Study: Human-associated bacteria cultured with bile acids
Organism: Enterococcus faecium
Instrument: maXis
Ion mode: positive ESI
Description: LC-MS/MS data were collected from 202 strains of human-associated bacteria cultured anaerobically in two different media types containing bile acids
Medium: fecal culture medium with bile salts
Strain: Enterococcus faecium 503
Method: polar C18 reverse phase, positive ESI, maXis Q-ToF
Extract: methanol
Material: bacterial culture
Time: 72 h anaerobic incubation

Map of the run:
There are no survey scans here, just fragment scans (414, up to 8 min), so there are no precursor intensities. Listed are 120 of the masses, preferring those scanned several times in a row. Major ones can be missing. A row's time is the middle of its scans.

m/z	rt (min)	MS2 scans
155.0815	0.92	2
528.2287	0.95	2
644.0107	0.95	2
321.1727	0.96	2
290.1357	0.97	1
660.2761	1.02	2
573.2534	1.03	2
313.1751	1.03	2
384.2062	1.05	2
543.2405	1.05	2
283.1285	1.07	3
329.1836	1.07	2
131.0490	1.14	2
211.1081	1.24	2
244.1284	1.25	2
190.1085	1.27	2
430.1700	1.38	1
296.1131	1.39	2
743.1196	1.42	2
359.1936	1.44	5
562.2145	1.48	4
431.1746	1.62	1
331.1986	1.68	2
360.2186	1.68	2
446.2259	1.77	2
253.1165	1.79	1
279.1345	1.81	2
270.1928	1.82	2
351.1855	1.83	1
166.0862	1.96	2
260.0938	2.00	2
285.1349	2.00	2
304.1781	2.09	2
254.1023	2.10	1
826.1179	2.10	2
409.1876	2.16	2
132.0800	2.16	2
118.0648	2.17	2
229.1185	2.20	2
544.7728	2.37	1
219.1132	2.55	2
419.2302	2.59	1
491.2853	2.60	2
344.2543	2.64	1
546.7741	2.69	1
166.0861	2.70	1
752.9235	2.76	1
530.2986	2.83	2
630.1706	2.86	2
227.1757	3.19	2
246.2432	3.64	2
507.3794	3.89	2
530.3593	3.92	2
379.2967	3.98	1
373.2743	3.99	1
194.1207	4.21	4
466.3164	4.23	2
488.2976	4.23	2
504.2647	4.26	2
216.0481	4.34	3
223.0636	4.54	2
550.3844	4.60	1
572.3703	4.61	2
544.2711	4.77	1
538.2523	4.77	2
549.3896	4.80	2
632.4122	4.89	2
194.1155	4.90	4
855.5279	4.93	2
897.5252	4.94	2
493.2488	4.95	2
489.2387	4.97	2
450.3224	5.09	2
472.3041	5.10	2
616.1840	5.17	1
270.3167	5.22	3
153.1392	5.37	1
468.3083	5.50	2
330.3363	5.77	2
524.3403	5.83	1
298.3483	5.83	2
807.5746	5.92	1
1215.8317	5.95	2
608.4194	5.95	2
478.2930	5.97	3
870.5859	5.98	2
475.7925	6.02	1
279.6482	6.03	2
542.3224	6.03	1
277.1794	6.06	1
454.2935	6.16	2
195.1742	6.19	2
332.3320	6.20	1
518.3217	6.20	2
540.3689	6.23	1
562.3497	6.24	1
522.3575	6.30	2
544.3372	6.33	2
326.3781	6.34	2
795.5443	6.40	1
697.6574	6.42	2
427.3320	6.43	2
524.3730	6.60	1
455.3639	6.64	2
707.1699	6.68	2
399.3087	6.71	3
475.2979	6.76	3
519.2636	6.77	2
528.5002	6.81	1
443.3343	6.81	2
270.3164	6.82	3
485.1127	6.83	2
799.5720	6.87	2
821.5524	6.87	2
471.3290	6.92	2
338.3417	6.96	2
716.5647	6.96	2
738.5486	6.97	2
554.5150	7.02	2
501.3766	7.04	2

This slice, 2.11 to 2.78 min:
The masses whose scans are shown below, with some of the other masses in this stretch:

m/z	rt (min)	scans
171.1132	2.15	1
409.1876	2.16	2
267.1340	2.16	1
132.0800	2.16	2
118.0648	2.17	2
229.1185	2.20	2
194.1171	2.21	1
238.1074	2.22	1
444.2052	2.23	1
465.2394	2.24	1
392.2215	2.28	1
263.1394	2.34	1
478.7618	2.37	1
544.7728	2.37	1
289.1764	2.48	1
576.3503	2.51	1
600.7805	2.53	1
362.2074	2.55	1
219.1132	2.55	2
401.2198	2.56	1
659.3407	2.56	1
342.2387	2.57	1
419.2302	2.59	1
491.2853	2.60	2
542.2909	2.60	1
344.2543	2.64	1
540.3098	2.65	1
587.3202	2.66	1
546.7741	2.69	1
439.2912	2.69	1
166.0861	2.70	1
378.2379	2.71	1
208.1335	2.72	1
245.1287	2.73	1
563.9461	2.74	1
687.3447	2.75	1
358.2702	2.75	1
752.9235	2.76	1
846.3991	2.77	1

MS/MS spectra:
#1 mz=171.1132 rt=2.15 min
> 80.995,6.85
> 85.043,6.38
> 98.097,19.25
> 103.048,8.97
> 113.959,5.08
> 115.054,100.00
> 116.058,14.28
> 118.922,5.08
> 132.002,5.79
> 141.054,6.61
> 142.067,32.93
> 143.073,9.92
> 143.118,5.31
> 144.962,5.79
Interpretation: Tentative composition C8H15N2O2+. Much of the strong signal is not assigned to this ion.

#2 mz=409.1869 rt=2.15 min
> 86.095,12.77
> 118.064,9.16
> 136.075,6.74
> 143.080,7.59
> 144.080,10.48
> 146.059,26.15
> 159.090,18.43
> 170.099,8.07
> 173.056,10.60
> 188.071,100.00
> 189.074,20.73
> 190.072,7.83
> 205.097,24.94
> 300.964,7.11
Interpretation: C22H25N4O4+; most likely C22H24N4O4 as [M+H]+. No structure assigned.
Peak assignments: 118.064 C8H8N+; 136.075 C8H10NO+; 143.080 C6H11N2O2+; 144.080 C10H10N+; 146.059 C9H8NO+; 173.056 C6H9N2O4+; 188.071 C11H10NO2+; 205.097 C11H13N2O2+

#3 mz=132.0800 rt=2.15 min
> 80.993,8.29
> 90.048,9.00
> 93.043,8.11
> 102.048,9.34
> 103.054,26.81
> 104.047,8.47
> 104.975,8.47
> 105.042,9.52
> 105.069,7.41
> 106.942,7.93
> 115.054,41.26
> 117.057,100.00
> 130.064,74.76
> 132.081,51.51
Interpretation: Tentative composition C9H10N+. This scan alone may not settle the call.
Peak assignments: 103.054 C8H7+ (CH3N lost); 105.069 C8H9+ (HCN lost); 115.054 C9H7+ (NH3 lost); 117.057 C8H7N+•; 132.081 C9H10N+ (precursor)

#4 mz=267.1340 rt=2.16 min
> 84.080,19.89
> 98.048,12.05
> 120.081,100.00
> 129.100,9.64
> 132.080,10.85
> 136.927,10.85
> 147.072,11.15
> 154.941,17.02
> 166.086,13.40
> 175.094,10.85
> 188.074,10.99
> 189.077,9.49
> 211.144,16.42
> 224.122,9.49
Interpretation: Tentative composition C13H19N2O4+.
Peak assignments: 84.080 C5H10N+ (C8H9NO4 lost); 120.081 C8H10N+ (C5H9NO4 lost); 132.080 C9H10N+ (C4H9NO4 lost); 166.086 C9H12NO2+ (C4H7NO2 lost); 211.144 C11H19N2O2+ (C2O2 lost)

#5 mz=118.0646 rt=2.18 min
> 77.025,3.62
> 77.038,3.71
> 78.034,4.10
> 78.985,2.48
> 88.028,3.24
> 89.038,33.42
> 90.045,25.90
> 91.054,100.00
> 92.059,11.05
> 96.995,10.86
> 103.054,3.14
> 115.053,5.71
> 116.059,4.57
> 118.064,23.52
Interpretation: Ion formula C8H8N+; adduct and structure open.
Peak assignments: 78.034 C5H4N+ (C3H4 lost); 89.038 C7H5+ (CH3N lost); 91.054 C7H7+ (HCN lost)

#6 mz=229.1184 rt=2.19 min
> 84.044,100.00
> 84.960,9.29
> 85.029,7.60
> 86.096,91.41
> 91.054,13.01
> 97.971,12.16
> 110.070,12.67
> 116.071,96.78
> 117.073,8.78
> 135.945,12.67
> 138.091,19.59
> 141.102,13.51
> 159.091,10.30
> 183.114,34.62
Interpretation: C10H17N2O4+; most likely C10H16N2O4 as [M+H]+. No structure assigned.
Peak assignments: 84.044 C4H6NO+ (C6H11NO3 lost); 85.029 C4H5O2+ (C6H12N2O2 lost); 86.096 C5H12N+ (C5H5NO4 lost); 91.054 C7H7+ (C3H10N2O4 lost); 116.071 C5H10NO2+ (C5H7NO2 lost); 138.091 C8H12NO+ (C2H5NO3 lost); 141.102 C7H13N2O+ (C3H4O3 lost)

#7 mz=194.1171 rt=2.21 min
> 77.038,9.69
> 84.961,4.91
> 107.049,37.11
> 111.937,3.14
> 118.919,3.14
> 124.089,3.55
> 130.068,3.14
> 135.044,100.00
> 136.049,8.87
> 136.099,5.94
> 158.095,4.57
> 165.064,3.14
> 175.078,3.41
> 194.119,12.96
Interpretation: Ion formula C11H16NO2+; adduct and structure open. This scan alone may not settle the call.
Peak assignments: 77.038 C6H5+ (C5H11NO2 lost); 107.049 C7H7O+ (C4H9NO lost); 135.044 C8H7O2+ (C3H9N lost); 158.095 C11H12N+ (2 H2O lost); 194.119 C11H16NO2+ (precursor)

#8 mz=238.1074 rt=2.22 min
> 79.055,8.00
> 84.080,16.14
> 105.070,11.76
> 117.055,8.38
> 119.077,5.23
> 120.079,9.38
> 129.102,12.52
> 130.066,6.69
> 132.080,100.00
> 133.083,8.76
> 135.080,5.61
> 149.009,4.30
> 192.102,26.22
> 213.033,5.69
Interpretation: C12H16NO4+; most likely C12H15NO4 as [M+H]+. No structure assigned. This scan alone may not settle the call.
Candidates for C12H15NO4 [M+H]+, with the chance of each: 2-[(2-methoxyacetyl)amino]-3-phenylpropanoic acid, COCC(=O)NC(Cc1ccccc1)C(=O)O: 0.12; N-lactoyl-phenylalanine, CC(O)C(=O)NC(Cc1ccccc1)C(=O)O: 0.05; something else: 0.83
Peak assignments: 79.055 C6H7+ (C6H9NO4 lost); 84.080 C5H10N+ (C7H6O4 lost); 105.070 C8H9+ (C4H7NO4 lost); 130.066 C9H8N+ (C3H8O4 lost); 132.080 C9H10N+ (C3H6O4 lost); 135.080 C9H11O+ (C3H5NO3 lost); 192.102 C11H14NO2+ (CH2O2 lost)

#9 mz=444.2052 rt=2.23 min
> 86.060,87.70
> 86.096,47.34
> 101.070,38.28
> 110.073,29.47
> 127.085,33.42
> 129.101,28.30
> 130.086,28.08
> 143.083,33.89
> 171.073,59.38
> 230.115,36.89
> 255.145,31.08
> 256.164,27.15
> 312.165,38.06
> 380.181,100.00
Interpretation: Small ions: 86.096 C5H12N+, 86.060 C4H8NO+. Possible markers: 86.096 (leucine or isoleucine immonium).

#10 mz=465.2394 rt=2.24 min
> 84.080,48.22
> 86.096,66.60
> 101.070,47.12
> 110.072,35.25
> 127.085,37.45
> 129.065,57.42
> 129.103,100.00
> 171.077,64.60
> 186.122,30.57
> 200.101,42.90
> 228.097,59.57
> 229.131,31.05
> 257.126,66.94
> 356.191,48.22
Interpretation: Small ions: 129.103 C6H13N2O+, 101.070 C4H9N2O+, 86.096 C5H12N+, 84.080 C5H10N+. Possible markers: 86.096 (leucine or isoleucine immonium), 84.080 (lysine or pipecolate immonium).

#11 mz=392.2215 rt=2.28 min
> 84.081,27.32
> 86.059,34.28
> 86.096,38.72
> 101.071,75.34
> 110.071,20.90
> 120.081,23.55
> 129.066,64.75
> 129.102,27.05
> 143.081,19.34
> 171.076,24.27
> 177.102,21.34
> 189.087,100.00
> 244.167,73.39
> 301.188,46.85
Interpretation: Formula candidates: C17H34N3O5S+, score 0.21. Small ions: 143.081 C6H11N2O2+, 129.102 C6H13N2O+, 129.066 C5H9N2O2+, 120.081 C8H10N+, 101.071 C4H9N2O+, 86.096 C5H12N+, 86.059 C4H8NO+, 84.081 C5H10N+. Possible markers: 120.081 (phenylalanine immonium), 86.096 (leucine or isoleucine immonium), 84.081 (lysine or pipecolate immonium).

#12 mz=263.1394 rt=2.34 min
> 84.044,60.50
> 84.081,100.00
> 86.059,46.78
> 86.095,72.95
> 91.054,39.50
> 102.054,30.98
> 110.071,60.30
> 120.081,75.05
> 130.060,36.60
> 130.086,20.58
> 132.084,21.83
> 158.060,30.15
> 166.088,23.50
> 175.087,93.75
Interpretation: Tentative composition C14H19N2O3+.
Peak assignments: 84.044 C4H6NO+ (C10H13NO2 lost); 84.081 C5H10N+ (C9H9NO3 lost); 86.059 C4H8NO+ (C10H11NO2 lost); 86.095 C5H12N+ (C9H7NO3 lost); 91.054 C7H7+ (C7H12N2O3 lost); 102.054 C4H8NO2+ (C10H11NO lost); 120.081 C8H10N+ (C6H9NO3 lost); 130.086 C6H12NO2+ (C8H7NO lost); 158.060 C10H8NO+ (C4H11NO2 lost); 175.087 C10H11N2O+ (C4H8O2 lost)

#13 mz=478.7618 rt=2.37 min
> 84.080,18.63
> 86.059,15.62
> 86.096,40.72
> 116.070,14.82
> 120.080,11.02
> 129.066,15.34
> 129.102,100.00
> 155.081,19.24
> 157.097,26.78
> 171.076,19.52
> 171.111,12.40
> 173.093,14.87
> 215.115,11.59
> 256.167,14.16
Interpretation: Small ions: 171.076 C7H11N2O3+, 129.102 C6H13N2O+, 120.080 C8H10N+, 116.070 C5H10NO2+, 86.096 C5H12N+, 86.059 C4H8NO+, 84.080 C5H10N+. Possible markers: 86.096 (leucine or isoleucine immonium), 84.080 (lysine or pipecolate immonium).

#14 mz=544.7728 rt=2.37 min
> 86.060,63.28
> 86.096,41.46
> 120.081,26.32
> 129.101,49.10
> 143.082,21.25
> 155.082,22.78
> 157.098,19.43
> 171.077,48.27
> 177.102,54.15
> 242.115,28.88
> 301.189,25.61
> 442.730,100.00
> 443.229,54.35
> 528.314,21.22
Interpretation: Small ions: 120.081 C8H10N+, 86.096 C5H12N+, 86.060 C4H8NO+. Possible markers: 120.081 (phenylalanine immonium), 86.096 (leucine or isoleucine immonium).

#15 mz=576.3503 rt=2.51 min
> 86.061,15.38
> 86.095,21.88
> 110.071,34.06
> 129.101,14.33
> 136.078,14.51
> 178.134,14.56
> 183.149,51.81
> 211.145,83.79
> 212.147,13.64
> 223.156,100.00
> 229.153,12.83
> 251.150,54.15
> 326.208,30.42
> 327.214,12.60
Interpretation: C28H46N7O6+; most likely C28H45N7O6 as [M+H]+. No structure assigned.
Candidates for C28H45N7O6 [M+H]+, with the chance of each: CC(C)CC(NC(=O)C1CCCN1C(=O)C(CC(C)C)NC(=O)C(N)Cc1cnc[nH]1)C(=O)N1CCCC1C(=O)O: 0.13; CCC(C)C(NC(=O)C1CCCN1C(=O)C(NC(=O)C(N)Cc1cnc[nH]1)C(C)CC)C(=O)N1CCCC1C(=O)O (in silico): 0.04; CCC(C)C(NC(=O)C(N)Cc1cnc[nH]1)C(=O)N1CCCC1C(=O)NC(CC(C)C)C(=O)N1CCCC1C(=O)O (in silico): 0.03; something else: 0.80
Peak assignments: 110.071 C5H8N3+; 178.134 C10H16N3+; 183.149 C10H19N2O+; 251.150 C12H19N4O2+

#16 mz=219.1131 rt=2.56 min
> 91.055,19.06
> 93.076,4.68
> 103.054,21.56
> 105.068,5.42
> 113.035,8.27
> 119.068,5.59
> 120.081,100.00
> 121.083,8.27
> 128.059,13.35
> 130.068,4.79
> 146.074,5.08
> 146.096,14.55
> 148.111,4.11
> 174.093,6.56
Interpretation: C12H15N2O2+; most likely C12H14N2O2 as [M+H]+. No structure assigned.
Candidates for C12H14N2O2 [M+H]+, with the chance of each: Cyclo(L-Phe-Ala), CC1NC(=O)C(Cc2ccccc2)NC1=O: 0.45; something else: 0.55
Peak assignments: 91.055 C7H7+ (C5H8N2O2 lost); 103.054 C8H7+ (C4H8N2O2 lost); 113.035 C4H5N2O2+ (C8H10 lost); 120.081 C8H10N+ (C4H5NO2 lost); 146.096 C10H12N+ (C2H3NO2 lost)

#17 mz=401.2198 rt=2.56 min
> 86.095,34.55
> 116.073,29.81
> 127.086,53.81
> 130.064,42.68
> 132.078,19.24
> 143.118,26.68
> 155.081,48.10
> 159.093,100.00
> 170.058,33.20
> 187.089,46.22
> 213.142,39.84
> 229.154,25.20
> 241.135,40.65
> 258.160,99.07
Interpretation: Ion formula C21H29N4O4+; adduct and structure open.
Peak assignments: 127.086 C6H11N2O+; 130.064 C9H8N+; 143.118 C7H15N2O+; 155.081 C7H11N2O2+; 170.058 C9H6N4+•; 229.154 C11H21N2O3+ (C10H8N2O lost); 258.160 C15H20N3O+ (C6H9NO3 lost)

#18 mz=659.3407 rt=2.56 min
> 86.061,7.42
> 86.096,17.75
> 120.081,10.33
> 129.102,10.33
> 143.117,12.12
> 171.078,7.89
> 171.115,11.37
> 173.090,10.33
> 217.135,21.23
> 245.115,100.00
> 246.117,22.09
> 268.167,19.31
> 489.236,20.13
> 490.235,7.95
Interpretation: Tentative composition C32H47N6O9+.
Candidates for C32H46N6O9 [M+H]+, with the chance of each: CC(NC(=O)C(N)C(C)C)C(=O)N1CCCC1C(=O)NC(Cc1ccccc1)C(=O)N1CCCC1C(=O)NC(CCC(=O)O)C(=O)O: 0.34; something else: 0.66
Peak assignments: 86.096 C5H12N+; 120.081 C8H10N+; 129.102 C6H13N2O+; 143.117 C7H15N2O+; 245.115 C11H13N6O+; 489.236 C29H33N2O5+

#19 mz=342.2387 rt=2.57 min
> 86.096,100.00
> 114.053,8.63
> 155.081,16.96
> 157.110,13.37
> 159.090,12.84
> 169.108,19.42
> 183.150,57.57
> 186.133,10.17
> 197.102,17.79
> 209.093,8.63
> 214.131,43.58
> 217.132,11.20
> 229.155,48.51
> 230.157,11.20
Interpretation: C17H32N3O4+; most likely C17H31N3O4 as [M+H]+. No structure assigned.
Candidates for C17H31N3O4 [M+H]+, with the chance of each: diprotin A, CCC(C)C(N)C(=O)N1CCCC1C(=O)NC(C(=O)O)C(C)CC: 0.22; Leu-Pro-Ile, CCC(C)C(NC(=O)C1CCCN1C(=O)C(N)CC(C)C)C(=O)O: 0.07; Ile-Pro-Leu, CCC(C)C(N)C(=O)N1CCCC1C(=O)NC(CC(C)C)C(=O)O: 0.05; something else: 0.66
Peak assignments: 86.096 C5H12N+; 155.081 C7H11N2O2+ (C10H21NO2 lost); 159.090 C10H11N2+; 229.155 C11H21N2O3+ (C6H11NO lost)

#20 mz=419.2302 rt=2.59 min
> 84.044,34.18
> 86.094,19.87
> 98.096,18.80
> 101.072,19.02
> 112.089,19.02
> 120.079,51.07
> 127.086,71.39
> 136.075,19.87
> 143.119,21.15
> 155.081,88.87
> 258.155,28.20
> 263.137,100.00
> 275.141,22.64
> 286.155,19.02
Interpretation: Tentative composition C21H31N4O5+. This scan alone may not settle the call.

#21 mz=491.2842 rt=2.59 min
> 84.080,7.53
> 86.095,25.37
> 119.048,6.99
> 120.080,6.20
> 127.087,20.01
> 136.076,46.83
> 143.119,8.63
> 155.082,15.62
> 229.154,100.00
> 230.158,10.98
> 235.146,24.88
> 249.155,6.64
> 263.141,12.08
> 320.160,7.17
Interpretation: C25H39N4O6+; most likely C25H38N4O6 as [M+H]+. No structure assigned. This scan alone may not settle the call.
Candidates for C25H38N4O6 [M+H]+, with the chance of each: tyrosyl-l-valyl-l-prolyl-l-leucine, CC(C)CC(NC(=O)C1CCCN1C(=O)C(NC(=O)C(N)Cc1ccc(O)cc1)C(C)C)C(=O)O: 0.18; CCC(C)C(NC(=O)C1CCCN1C(=O)C(NC(=O)C(N)Cc1ccc(O)cc1)C(C)C)C(=O)O (in silico): 0.03; something else: 0.79
Peak assignments: 84.080 C5H10N+; 120.080 C8H10N+; 127.087 C6H11N2O+; 136.076 C8H10NO+; 229.154 C11H21N2O3+; 249.155 C9H21N4O4+; 263.141 C17H17N3+•; 320.160 C16H22N3O4+ (C9H17NO2 lost)

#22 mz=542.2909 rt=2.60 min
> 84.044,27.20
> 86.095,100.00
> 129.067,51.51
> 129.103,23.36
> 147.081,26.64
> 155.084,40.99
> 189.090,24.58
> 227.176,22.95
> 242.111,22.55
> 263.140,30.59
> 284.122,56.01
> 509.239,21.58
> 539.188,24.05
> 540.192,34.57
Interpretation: Small ions: 129.103 C6H13N2O+, 86.095 C5H12N+, 84.044 C4H6NO+. Possible markers: 86.095 (leucine or isoleucine immonium), 84.044 (glutamate or glutamine fragment).

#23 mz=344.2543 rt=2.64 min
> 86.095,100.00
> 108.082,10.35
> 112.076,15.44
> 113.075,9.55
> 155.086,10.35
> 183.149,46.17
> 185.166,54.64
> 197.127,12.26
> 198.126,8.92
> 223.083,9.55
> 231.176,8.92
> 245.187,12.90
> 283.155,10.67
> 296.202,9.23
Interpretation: Tentative composition C17H34N3O4+.
Peak assignments: 86.095 C5H12N+; 112.076 C6H10NO+; 155.086 C12H11+; 183.149 C10H19N2O+ (C7H15NO3 lost); 198.126 C14H16N+; 245.187 C15H23N3+•

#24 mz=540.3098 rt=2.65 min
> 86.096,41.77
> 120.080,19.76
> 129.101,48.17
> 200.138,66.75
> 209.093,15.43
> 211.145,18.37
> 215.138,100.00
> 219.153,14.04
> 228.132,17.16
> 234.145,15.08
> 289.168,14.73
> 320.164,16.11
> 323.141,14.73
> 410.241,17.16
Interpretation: Small ions: 120.080 C8H10N+, 86.096 C5H12N+. Possible markers: 120.080 (phenylalanine immonium), 86.096 (leucine or isoleucine immonium).

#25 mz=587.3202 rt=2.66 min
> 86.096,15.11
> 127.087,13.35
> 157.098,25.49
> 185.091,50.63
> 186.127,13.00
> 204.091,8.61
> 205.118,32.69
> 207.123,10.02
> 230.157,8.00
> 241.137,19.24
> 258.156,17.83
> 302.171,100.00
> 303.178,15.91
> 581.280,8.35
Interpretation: C29H43N6O7+; most likely C29H42N6O7 as [M+H]+. No structure assigned. This scan alone may not settle the call.
Peak assignments: 86.096 C5H12N+; 127.087 C6H11N2O+; 185.091 C8H13N2O3+; 186.127 C13H16N+; 258.156 C10H20N5O3+; 302.171 C13H24N3O5+; 303.178 C11H23N6O4+

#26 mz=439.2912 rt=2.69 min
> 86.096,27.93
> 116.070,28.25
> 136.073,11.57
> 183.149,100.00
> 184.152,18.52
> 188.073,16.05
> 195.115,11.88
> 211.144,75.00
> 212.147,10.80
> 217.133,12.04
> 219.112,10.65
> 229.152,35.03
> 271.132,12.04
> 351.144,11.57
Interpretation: Tentative composition C22H39N4O5+.
Candidates for C22H38N4O5 [M+H]+, with the chance of each: CC(C)CC(N)C(=O)N1CCCC1C(=O)N1CCCC1C(=O)NC(CC(C)C)C(=O)O: 0.05; CCC(C)C(NC(=O)C1CCCN1)C(=O)NC(CC(C)C)C(=O)N1CCCC1C(=O)O (in silico): 0.04; CC(C)CC(NC(=O)C1CCCN1)C(=O)NC(CC(C)C)C(=O)N1CCCC1C(=O)O (in silico): 0.03; CCC(C)C(NC(=O)C1CCCN1)C(=O)NC(C(=O)N1CCCC1C(=O)O)C(C)CC (in silico): 0.03; something else: 0.85
Peak assignments: 86.096 C5H12N+; 116.070 C5H10NO2+; 183.149 C10H19N2O+; 211.144 C11H19N2O2+; 217.133 C13H17N2O+; 219.112 C12H15N2O2+

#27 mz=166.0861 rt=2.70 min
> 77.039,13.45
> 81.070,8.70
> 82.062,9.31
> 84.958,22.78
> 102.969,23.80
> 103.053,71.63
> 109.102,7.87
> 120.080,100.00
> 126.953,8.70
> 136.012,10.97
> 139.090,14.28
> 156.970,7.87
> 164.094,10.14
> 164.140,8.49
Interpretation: C9H12NO2+; most likely C9H11NO2 as [M+H]+. No structure assigned. This scan alone may not settle the call.
Candidates for C9H11NO2 [M+H]+, with the chance of each: Phenylalanine, NC(Cc1ccccc1)C(=O)O: 0.25; something else: 0.75
Peak assignments: 77.039 C6H5+ (C3H7NO2 lost); 81.070 C6H9+ (C3H3NO2 lost); 103.053 C8H7+ (CH5NO2 lost); 120.080 C8H10N+ (CH2O2 lost)

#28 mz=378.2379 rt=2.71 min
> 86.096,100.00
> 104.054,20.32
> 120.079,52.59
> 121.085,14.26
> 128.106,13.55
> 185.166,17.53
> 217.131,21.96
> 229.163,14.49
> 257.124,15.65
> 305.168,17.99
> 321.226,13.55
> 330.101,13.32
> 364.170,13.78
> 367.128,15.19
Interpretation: Tentative composition C20H32N3O4+.

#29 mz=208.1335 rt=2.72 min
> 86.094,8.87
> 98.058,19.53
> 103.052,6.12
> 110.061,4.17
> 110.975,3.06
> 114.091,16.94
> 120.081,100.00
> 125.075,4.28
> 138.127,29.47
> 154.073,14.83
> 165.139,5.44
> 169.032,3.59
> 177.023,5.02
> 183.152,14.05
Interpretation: Ion formula C12H18NO2+; adduct and structure open. This scan alone may not settle the call.
Peak assignments: 114.091 C6H12NO+ (C6H6O lost); 120.081 C8H10N+ (C4H8O2 lost); 138.127 C9H16N+ (C3H2O2 lost)

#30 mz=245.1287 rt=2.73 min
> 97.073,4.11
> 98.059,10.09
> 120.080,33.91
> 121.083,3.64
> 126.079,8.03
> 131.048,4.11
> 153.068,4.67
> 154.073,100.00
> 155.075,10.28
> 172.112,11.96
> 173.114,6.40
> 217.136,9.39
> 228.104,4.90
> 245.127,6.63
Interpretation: [M+H]+ of C14H16N2O2; a weak lead is cyclo(L-Phe-D-Pro), O=C1NC(Cc2ccccc2)C(=O)N2CCCC12 or something close to it. This scan alone may not settle the call.
Peak assignments: 98.059 C5H8NO+ (C9H9NO lost); 120.080 C8H10N+ (C6H7NO2 lost); 131.048 C9H7O+ (C5H10N2O lost); 154.073 C7H10N2O2+•; 172.112 C12H14N+ (C2H3NO2 lost); 245.127 C14H17N2O2+ (precursor)

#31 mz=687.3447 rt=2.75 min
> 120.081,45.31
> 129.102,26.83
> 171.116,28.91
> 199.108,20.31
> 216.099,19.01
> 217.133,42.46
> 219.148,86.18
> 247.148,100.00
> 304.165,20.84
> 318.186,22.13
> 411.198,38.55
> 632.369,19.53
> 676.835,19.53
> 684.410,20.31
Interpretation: Small ions: 171.116 C13H15+, 120.081 C8H10N+. Possible markers: 120.081 (phenylalanine immonium).

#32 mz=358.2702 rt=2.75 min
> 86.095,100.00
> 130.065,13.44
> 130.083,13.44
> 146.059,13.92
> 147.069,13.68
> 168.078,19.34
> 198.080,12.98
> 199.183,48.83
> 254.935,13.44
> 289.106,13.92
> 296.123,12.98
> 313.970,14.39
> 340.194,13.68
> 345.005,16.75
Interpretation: Ion formula C18H36N3O4+; adduct and structure open. This scan alone may not settle the call. Much of the strong signal is not assigned to this ion.

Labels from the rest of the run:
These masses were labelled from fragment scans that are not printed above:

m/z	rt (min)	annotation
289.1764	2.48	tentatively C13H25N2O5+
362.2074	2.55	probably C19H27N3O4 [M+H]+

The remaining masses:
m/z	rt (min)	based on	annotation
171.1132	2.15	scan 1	tentatively C8H15N2O2+ (the spectrum may be mixed)
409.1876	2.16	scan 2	probably C22H24N4O4 [M+H]+
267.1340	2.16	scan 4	tentatively C13H19N2O4+
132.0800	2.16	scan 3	tentatively C9H10N+
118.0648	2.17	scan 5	C8H8N+
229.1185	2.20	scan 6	probably C10H16N2O4 [M+H]+
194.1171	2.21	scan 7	probably C11H16NO2+
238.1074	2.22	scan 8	probably C12H15NO4 [M+H]+
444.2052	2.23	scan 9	unassigned
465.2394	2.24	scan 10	unassigned
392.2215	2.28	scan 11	unassigned
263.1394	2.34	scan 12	tentatively C14H19N2O3+
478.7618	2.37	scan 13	unassigned
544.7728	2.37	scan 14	unassigned
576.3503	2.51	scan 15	probably C28H45N7O6 [M+H]+
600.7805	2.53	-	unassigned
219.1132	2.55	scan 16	probably C12H14N2O2 [M+H]+
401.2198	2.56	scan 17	C21H29N4O4+
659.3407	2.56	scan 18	tentatively C32H47N6O9+
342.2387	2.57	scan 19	probably C17H31N3O4 [M+H]+
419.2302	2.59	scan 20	tentatively C21H31N4O5+
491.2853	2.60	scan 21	probably C25H38N4O6 [M+H]+
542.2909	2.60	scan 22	unassigned
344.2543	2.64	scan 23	tentatively C17H34N3O4+
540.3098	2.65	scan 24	unassigned
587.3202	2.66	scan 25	probably C29H42N6O7 [M+H]+
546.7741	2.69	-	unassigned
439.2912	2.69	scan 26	tentatively C22H39N4O5+
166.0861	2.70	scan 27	probably C9H11NO2 [M+H]+
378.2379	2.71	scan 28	tentatively C20H32N3O4+
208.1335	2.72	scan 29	probably C12H18NO2+
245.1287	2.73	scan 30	tentatively cyclo(L-Phe-D-Pro) or an isomer, C14H16N2O2 [M+H]+
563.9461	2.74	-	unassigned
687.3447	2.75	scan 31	unassigned
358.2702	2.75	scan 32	probably C18H36N3O4+ (the spectrum may be mixed)
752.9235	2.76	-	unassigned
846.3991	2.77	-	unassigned